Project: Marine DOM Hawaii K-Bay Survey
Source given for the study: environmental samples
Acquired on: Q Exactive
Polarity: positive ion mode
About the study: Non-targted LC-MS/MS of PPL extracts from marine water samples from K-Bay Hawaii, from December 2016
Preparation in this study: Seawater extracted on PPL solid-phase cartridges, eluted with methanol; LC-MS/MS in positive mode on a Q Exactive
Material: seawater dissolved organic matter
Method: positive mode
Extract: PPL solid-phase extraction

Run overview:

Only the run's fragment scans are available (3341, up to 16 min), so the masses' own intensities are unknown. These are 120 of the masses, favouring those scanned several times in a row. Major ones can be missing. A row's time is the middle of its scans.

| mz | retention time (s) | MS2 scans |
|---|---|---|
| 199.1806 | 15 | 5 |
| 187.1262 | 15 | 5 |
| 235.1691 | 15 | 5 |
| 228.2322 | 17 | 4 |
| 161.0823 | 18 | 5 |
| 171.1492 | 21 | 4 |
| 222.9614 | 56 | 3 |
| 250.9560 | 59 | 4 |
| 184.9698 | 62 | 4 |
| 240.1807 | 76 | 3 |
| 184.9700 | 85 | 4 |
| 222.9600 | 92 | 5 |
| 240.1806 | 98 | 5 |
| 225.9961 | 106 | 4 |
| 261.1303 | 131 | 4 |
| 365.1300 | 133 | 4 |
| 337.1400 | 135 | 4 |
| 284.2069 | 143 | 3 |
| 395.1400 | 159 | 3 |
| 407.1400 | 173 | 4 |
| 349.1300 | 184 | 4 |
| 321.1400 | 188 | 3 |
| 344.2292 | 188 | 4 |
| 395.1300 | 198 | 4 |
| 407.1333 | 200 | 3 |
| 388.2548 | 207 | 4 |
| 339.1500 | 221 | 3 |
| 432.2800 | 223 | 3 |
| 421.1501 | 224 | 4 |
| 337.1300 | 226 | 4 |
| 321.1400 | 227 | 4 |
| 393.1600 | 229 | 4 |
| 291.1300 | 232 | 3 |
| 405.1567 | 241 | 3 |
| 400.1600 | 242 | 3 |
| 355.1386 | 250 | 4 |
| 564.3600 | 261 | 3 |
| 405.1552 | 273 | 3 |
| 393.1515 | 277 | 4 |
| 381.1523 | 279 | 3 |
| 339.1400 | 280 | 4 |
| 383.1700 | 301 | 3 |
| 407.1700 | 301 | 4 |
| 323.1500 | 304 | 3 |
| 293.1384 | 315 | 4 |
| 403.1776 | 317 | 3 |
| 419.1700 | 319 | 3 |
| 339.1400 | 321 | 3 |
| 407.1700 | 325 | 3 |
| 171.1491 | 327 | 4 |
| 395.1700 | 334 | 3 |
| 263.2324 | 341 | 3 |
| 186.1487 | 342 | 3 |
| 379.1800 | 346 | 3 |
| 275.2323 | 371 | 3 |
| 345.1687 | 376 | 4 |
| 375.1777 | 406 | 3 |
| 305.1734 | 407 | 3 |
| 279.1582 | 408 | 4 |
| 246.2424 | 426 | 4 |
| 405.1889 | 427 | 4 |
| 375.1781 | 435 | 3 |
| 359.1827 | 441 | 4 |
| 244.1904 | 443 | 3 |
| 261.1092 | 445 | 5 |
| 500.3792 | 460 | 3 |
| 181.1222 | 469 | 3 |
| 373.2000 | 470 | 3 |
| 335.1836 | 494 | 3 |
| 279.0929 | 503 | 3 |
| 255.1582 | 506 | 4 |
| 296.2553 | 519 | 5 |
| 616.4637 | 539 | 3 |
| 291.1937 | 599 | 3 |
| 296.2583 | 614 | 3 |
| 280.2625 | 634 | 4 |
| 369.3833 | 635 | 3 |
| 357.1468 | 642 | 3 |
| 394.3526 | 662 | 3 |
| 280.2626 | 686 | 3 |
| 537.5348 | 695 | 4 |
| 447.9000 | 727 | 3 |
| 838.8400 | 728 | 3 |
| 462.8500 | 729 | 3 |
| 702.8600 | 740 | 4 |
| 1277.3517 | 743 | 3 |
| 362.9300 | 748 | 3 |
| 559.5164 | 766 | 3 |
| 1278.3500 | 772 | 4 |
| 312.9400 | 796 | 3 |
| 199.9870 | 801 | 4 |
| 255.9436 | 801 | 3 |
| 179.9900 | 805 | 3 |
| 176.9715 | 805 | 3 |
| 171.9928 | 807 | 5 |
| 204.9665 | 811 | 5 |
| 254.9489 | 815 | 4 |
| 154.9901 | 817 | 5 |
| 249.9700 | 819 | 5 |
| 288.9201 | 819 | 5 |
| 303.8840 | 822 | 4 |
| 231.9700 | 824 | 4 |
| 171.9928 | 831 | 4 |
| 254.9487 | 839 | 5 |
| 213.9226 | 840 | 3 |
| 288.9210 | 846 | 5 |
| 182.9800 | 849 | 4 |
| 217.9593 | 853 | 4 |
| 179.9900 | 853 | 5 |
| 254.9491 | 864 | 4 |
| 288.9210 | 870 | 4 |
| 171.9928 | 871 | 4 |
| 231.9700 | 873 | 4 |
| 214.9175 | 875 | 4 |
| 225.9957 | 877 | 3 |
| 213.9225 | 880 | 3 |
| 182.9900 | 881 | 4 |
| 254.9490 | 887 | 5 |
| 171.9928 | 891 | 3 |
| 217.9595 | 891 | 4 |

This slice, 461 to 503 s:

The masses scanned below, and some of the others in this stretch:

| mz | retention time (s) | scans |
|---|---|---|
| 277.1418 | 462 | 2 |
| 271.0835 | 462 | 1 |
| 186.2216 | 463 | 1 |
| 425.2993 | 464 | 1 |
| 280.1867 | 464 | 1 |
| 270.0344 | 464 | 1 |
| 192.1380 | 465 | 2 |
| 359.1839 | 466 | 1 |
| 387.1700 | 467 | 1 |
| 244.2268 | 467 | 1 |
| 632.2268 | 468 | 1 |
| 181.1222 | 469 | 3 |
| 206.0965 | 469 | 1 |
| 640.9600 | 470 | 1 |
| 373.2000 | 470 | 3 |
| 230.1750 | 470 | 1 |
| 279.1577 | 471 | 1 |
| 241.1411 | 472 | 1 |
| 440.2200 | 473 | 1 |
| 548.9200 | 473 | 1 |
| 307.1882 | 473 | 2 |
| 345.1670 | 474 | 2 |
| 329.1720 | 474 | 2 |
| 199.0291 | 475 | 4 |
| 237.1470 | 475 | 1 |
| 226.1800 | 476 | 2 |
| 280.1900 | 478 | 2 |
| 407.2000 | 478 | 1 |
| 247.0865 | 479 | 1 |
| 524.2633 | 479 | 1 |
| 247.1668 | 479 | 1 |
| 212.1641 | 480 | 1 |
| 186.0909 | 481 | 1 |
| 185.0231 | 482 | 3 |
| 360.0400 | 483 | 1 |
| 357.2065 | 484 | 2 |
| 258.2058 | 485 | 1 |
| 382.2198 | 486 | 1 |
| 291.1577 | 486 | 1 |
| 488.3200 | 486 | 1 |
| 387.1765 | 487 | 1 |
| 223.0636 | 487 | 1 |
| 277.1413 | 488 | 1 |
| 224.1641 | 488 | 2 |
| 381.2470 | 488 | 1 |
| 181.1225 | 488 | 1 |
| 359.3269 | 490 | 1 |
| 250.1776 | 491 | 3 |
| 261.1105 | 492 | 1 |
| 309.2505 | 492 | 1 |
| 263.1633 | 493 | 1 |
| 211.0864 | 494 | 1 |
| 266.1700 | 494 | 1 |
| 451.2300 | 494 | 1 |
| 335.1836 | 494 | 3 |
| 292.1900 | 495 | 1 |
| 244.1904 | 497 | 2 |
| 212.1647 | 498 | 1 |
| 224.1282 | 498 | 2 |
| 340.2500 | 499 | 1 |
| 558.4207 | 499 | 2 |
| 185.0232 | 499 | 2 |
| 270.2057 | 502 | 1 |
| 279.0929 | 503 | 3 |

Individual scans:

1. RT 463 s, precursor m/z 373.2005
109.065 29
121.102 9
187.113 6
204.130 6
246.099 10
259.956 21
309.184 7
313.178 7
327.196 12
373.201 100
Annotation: The ion is C22H29O5+. Estimated probability 0.95.
Possible structures (probability):
CC12CCC(=O)C=C1CCC1C2CCC2(C)C1CCC21OC(=O)OCC1=O as [M+H]+ (0.05)
CC1CC2C3CCC4=CC(=O)CCC4(C)C3C(=O)CC2(C)C1C(=O)C(=O)O as [M+H]+ (0.05)
Tashironin A, CC1=C(C(=O)OC23OCC4(C)C5(O)CCC(C)C5(CC(=O)C24C)C3O)CCC1 as [M+H-H2O]+ (0.04)
none of these (0.86)
Assigned peaks:
373.201 precursor
327.196 C21H27O3+
313.178 C20H25O3+
309.184 C21H25O2+
187.113 C13H15O+
121.102 C9H13+
109.065 C7H9O+

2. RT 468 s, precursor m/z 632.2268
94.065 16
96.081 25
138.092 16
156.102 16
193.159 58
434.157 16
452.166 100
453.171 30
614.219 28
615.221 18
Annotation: Losses from the precursor: H2O to 614.219, C6H12O6 to 452.166. By mass alone: 96.081 C6H10N+, 94.065 C6H8N+. Formula candidates: C30H38N3O10S+ 0.09. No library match.

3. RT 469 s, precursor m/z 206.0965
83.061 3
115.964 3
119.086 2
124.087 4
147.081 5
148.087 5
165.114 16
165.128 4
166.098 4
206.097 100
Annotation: By mass alone: 83.061 C4H7N2+. No formula scored well. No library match.

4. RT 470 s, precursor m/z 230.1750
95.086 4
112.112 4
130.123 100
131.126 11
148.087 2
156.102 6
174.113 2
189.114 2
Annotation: C12H23NO3, seen as [M+H]+. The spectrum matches Icaridin, CCC(C)OC(=O)N1CCCCC1CCO (MSI level 2). Belongs to Organoheterocyclic compounds / Piperidines.
Assigned peaks:
174.113 C8H16NO3+ (*OC(=O)N1CCCCC1CCO)
156.102 C8H14NO2+ (*C(=O)N1CCCCC1CCO)
130.123 C7H16NO+ (*N1CCCCC1CCO)
112.112 C7H14N+
95.086 C7H11+

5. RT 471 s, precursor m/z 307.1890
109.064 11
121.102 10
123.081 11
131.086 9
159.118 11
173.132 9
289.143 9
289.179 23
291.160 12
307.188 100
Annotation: Best ion formula, uncertain: C18H27O4+. Estimated probability 0.77.
Assigned peaks:
307.188 precursor
291.160 C17H23O4+
289.179 C18H25O3+
173.132 C13H17+
159.118 C12H15+
131.086 C10H11+
123.081 C8H11O+
121.102 C9H13+
109.064 C7H9O+

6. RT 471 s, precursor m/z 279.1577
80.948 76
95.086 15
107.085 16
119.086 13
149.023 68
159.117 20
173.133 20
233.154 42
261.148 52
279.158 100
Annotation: Best ion formula, uncertain: C16H23O4+. Estimated probability 0.81.
Assigned peaks:
279.158 precursor
261.148 C16H21O3+
233.154 C15H21O2+
173.133 C13H17+
159.117 C12H15+
149.023 C8H5O3+
119.086 C9H11+
107.085 C8H11+
95.086 C7H11+

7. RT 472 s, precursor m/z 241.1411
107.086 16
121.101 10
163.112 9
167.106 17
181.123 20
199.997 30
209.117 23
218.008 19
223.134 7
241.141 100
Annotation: No formula scored well. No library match.

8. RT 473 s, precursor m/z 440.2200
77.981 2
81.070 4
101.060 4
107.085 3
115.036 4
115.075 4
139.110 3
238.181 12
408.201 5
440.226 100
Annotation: By mass alone: 107.085 C8H11+, 101.060 C5H9O2+, 81.070 C6H9+. No formula scored well. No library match.

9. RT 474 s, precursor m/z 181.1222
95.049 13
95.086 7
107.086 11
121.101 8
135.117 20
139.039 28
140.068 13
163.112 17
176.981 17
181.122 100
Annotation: Ion C11H17O2+, likely [M+H]+ of C11H16O2; structure open. Estimated probability 0.72.
Possible structures for C11H16O2 [M+H]+ (probability):
Dihydroactinidiolide, CC1(C)CCCC2(C)OC(=O)C=C12 (0.17)
none of these (0.83)
Assigned peaks:
181.122 precursor
163.112 C11H15O+
135.117 C10H15+
121.101 C9H13+
107.086 C8H11+
95.086 C7H11+
95.049 C6H7O+

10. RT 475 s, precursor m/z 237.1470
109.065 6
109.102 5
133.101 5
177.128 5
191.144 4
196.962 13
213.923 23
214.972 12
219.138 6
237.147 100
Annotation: The ion is C14H21O3+. A better scan would help confirm this.

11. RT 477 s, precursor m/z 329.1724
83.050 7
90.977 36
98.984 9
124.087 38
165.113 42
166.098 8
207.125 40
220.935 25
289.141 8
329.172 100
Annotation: By mass alone: 83.050 C5H7O+. No formula scored well. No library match.

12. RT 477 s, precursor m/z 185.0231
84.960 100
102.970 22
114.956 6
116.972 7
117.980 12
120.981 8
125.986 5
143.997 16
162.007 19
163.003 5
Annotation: Probably not a sample metabolite as such: calcium adduct ion, CaC5H9N2O3+. Estimated probability 0.93.

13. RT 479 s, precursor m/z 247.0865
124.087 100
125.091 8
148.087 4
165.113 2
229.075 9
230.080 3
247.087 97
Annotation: Formula candidates: C8H15N4O3S+ 0.43. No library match.

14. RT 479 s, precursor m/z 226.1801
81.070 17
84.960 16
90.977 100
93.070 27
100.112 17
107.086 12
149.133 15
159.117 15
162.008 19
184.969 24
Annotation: Best ion formula, uncertain: C13H24NO2+. Some main peaks are unassigned, so the spectrum may be mixed.

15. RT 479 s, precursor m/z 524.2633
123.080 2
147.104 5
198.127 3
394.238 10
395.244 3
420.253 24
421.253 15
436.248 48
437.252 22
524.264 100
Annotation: Best ion formula, uncertain: C30H38NO7+. Estimated probability 0.69.
Assigned peaks:
524.264 precursor
436.248 C27H34NO4+
420.253 C27H34NO3+
394.238 C25H32NO3+
198.127 C14H16N+
123.080 C8H11O+

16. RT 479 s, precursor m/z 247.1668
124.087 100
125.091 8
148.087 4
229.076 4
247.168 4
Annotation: Best ion formula, uncertain: C12H19N6+. Estimated probability 0.74.
Assigned peaks:
247.168 precursor
148.087 C8H10N3+
124.087 C6H10N3+

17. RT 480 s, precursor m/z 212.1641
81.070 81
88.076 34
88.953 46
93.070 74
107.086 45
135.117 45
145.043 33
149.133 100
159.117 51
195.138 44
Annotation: Ion C12H22NO2+, likely [M+H]+ of C12H21NO2; structure open. Estimated probability 0.78.
Assigned peaks:
195.138 C12H19O2+
159.117 C12H15+
149.133 C11H17+
135.117 C10H15+
107.086 C8H11+
93.070 C7H9+
88.076 C4H10NO+
81.070 C6H9+

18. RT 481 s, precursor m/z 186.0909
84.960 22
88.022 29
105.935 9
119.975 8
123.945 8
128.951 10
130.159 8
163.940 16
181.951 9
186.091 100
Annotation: Best ion formula, uncertain: C12H12NO+. Another ion of the same compound would help confirm this.

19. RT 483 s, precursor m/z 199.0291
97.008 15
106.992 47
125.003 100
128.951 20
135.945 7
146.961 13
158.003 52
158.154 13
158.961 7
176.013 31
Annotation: Probably not a sample metabolite as such: iron adduct ion, FeC7H13NO2+. A better scan would help confirm this. Estimated probability 0.95.

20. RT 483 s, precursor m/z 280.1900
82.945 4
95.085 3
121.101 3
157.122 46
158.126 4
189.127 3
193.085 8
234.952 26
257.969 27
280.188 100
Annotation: By mass alone: 121.101 C9H13+, 95.085 C7H11+. No formula scored well. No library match.

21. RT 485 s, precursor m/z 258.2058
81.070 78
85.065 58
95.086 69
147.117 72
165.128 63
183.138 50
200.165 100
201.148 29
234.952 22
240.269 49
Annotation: Best ion formula, uncertain: C14H28NO3+. Estimated probability 0.79.
Assigned peaks:
201.148 C11H21O3+
200.165 C11H22NO2+
183.138 C11H19O2+
165.128 C11H17O+
147.117 C11H15+
95.086 C7H11+
85.065 C5H9O+
81.070 C6H9+

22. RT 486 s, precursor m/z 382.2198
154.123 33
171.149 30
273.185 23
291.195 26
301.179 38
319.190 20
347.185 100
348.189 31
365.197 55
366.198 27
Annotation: No formula scored well. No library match.

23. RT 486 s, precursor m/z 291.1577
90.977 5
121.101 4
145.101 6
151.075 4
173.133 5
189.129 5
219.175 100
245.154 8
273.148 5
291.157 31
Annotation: Best ion formula, uncertain: C17H23O4+. A better scan would help confirm this. Estimated probability 0.68.
Assigned peaks:
291.157 precursor
273.148 C17H21O3+
245.154 C16H21O2+
219.175 C15H23O+
189.129 C13H17O+
173.133 C13H17+
151.075 C9H11O2+
145.101 C11H13+
121.101 C9H13+

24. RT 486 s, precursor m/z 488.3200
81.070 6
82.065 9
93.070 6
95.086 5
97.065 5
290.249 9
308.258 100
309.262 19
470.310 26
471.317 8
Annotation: A weak lead: HexCer 19:2;O2, C25H45NO8, [M+H]+. Estimated probability 0.55.
Assigned peaks:
470.310 C25H44NO7+
308.258 C19H34NO2+
290.249 C19H32NO+
97.065 C6H9O+
95.086 C7H11+
93.070 C7H9+
82.065 C5H8N+
81.070 C6H9+

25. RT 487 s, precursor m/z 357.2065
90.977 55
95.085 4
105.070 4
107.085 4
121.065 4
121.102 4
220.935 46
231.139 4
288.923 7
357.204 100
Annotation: By mass alone: 121.102 C9H13+, 107.085 C8H11+, 105.070 C8H9+, 95.085 C7H11+. No formula scored well. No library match.

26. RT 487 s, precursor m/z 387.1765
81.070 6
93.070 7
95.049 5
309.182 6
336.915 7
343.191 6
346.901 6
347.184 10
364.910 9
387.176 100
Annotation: Best ion formula, uncertain: C20H28NaO6+. Estimated probability 0.73.
Assigned peaks:
387.176 precursor
309.182 C19H26NaO2+
95.049 C6H7O+
93.070 C7H9+
81.070 C6H9+

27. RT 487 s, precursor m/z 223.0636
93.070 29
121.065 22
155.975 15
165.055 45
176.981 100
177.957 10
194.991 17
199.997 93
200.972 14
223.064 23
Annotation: By mass alone: 93.070 C7H9+. No formula scored well. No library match.

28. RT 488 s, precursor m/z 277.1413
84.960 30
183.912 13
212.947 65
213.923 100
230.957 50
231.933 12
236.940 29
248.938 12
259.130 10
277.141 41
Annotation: Losses from the precursor: H2O to 259.130. No formula scored well. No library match.

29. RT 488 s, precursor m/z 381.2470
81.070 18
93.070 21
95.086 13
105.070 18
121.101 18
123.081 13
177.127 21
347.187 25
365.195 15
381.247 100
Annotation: By mass alone: 121.101 C9H13+, 105.070 C8H9+, 95.086 C7H11+, 93.070 C7H9+, 81.070 C6H9+. No formula scored well. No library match.

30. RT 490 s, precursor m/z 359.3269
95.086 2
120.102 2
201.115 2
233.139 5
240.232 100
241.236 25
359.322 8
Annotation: Likely CCCCCCCCCCCC(=O)NCCC[N+](C)(C)CC(O)CO or a close isomer (C20H43N2O3, [M]+). Estimated probability 0.74. Class: Fatty Acyls.
Assigned peaks:
240.232 C15H30NO+

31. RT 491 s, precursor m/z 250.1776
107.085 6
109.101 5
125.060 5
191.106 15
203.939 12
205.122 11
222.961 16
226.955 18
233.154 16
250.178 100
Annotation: The ion is C13H25NNaO2+. Another ion of the same compound would help confirm this.

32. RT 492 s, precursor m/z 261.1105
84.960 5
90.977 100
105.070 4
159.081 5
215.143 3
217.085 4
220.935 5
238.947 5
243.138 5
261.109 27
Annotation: Reads as inorganic or metal-containing ion. Estimated probability 0.80.

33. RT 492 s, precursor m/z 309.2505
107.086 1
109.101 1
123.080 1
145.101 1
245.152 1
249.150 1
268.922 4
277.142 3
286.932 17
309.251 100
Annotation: The ion is C16H34N2NaO2+. Another ion of the same compound would help confirm this.

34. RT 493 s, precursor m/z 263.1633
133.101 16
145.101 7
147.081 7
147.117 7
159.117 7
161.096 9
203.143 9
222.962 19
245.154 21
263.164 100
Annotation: Ion C16H23O3+, likely [M+H]+ of C16H22O3; structure open. Estimated probability 0.86.
Assigned peaks:
263.164 precursor
245.154 C16H21O2+
203.143 C14H19O+
161.096 C11H13O+
159.117 C12H15+
147.117 C11H15+
147.081 C10H11O+
145.101 C11H13+
133.101 C10H13+

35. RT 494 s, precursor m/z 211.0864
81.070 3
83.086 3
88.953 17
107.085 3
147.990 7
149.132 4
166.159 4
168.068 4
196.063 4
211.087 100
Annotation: Best ion formula, uncertain: C13H11N2O+. The call may need more than this one scan.

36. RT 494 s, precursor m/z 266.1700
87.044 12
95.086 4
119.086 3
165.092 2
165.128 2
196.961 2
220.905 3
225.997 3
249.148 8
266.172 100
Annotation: By mass alone: 119.086 C9H11+, 95.086 C7H11+, 87.044 C4H7O2+. No formula scored well. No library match.

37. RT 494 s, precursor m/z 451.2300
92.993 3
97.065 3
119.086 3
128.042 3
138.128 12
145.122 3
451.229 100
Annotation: The ion is C22H36NaO8+. Another ion of the same compound would help confirm this.

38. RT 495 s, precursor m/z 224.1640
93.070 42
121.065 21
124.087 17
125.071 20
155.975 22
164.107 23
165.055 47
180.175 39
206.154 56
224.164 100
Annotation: Ion C13H22NO2+, likely [M+H]+ of C13H21NO2; structure open. Estimated probability 0.85.
Assigned peaks:
224.164 precursor
206.154 C13H20NO+
180.175 C12H22N+
164.107 C10H14NO+
121.065 C8H9O+
93.070 C7H9+

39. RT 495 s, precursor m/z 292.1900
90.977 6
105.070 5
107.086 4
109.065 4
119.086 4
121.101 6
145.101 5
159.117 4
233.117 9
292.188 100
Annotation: Losses from the precursor: C3H9N to 233.117. By mass alone: 159.117 C12H15+, 145.101 C11H13+, 121.101 C9H13+, 119.086 C9H11+, 107.086 C8H11+, 105.070 C8H9+. No formula scored well. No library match.

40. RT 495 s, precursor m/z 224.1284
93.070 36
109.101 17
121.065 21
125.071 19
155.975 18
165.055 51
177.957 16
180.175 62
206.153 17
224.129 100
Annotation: Best ion formula, uncertain: C12H18NO3+.

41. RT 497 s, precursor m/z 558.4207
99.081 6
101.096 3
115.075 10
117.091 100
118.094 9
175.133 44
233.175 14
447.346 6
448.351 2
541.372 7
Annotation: [M+NH4]+ of C27H56O10; best candidate, uncertain: PPG (9), CC(O)COC(C)COC(C)COC(C)COC(C)COC(C)COC(C)COC(C)COC(C)CO. Estimated probability 0.66. Class: Organooxygen compounds.
Possible structures for C27H56O10 [M+NH4]+ (probability):
PPG (9), CC(O)COC(C)COC(C)COC(C)COC(C)COC(C)COC(C)COC(C)COC(C)CO (0.66)
none of these (0.34)
Assigned peaks:
233.175 C12H25O4+
175.133 C9H19O3+
117.091 C6H13O2+
115.075 C6H11O2+
99.081 C6H11O+

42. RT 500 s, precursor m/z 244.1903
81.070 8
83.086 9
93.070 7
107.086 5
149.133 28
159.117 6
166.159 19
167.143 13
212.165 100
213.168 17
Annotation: Ion C13H26NO3+, likely [M+H]+ of C13H25NO3; structure open. Estimated probability 0.99. Class: Fatty Acyls.
Assigned peaks:
212.165 C12H22NO2+
167.143 C11H19O+
166.159 C11H20N+
159.117 C12H15+
149.133 C11H17+
107.086 C8H11+
93.070 C7H9+
83.086 C6H11+
81.070 C6H9+

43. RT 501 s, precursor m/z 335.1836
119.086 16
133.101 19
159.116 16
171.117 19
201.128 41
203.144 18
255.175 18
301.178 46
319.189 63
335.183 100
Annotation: Best ion formula, uncertain: C19H27O5+. Estimated probability 0.69.
Assigned peaks:
335.183 precursor
255.175 C18H23O+
203.144 C14H19O+
201.128 C14H17O+
171.117 C13H15+
159.116 C12H15+
133.101 C10H13+
119.086 C9H11+

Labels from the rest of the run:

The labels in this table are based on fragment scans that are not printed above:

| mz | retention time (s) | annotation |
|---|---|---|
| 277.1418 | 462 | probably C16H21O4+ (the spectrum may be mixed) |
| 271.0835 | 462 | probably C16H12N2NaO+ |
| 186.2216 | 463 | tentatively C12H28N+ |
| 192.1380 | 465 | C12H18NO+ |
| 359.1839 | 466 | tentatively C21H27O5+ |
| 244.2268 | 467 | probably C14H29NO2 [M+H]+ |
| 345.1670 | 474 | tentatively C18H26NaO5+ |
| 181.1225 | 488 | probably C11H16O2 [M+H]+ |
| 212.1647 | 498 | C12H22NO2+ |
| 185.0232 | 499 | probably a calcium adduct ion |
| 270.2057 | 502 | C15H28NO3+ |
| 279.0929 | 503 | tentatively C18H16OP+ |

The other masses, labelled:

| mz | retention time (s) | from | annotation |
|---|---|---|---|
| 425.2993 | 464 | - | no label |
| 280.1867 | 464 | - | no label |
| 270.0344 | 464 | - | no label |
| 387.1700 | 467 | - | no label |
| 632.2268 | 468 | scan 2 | no label |
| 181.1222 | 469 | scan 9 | probably C11H16O2 [M+H]+ |
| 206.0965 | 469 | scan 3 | no label |
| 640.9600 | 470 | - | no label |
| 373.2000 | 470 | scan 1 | C22H29O5+ |
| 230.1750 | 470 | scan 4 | putatively Icaridin, C12H23NO3 [M+H]+ |
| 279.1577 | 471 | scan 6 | tentatively C16H23O4+ |
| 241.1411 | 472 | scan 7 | no label |
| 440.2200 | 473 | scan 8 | no label |
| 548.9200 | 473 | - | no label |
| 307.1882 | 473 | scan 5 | tentatively C18H27O4+ |
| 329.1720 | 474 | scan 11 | no label |
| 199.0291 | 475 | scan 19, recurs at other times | probably an iron adduct ion (perhaps background, or a peak's tail) |
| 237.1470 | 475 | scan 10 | probably C14H21O3+ |
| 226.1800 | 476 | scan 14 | tentatively C13H24NO2+ (the spectrum may be mixed) |
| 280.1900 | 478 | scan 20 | no label |
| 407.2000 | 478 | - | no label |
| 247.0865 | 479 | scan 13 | no label |
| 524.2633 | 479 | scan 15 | tentatively C30H38NO7+ |
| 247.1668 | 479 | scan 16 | tentatively C12H19N6+ |
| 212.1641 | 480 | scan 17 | probably C12H21NO2 [M+H]+ |
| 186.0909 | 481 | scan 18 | tentatively C12H12NO+ |
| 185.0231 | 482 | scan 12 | probably a calcium adduct ion |
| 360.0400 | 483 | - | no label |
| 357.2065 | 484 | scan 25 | no label |
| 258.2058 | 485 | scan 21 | tentatively C14H28NO3+ |
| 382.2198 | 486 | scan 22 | no label |
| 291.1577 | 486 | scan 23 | tentatively C17H23O4+ |
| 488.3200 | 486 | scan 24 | tentatively HexCer 19:2;O2, C25H45NO8 [M+H]+ |
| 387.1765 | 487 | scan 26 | tentatively C20H28NaO6+ |
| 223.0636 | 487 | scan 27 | no label |
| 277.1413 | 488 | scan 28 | no label |
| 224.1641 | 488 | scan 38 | probably C13H21NO2 [M+H]+ |
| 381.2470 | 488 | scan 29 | no label |
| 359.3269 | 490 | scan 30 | likely CCCCCCCCCCCC(=O)NCCC[N+](C)(C)CC(O)CO or an isomer, C20H43N2O3 [M]+, usually a lab contaminant |
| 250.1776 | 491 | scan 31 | probably C13H25NNaO2+ |
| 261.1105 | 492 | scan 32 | probably an inorganic or metal-containing ion |
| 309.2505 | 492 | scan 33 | probably C16H34N2NaO2+ |
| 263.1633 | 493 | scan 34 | probably C16H22O3 [M+H]+ |
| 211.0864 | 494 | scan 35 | tentatively C13H11N2O+ |
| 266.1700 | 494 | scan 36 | no label |
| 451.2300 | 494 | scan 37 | probably C22H36NaO8+ |
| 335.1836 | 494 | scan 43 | tentatively C19H27O5+ |
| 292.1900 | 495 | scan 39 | no label |
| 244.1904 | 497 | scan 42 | probably C13H25NO3 [M+H]+ |
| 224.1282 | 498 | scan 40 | tentatively C12H18NO3+ |
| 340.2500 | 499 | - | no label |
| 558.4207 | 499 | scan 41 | tentatively PPG (9), C27H56O10 [M+NH4]+, usually a lab contaminant |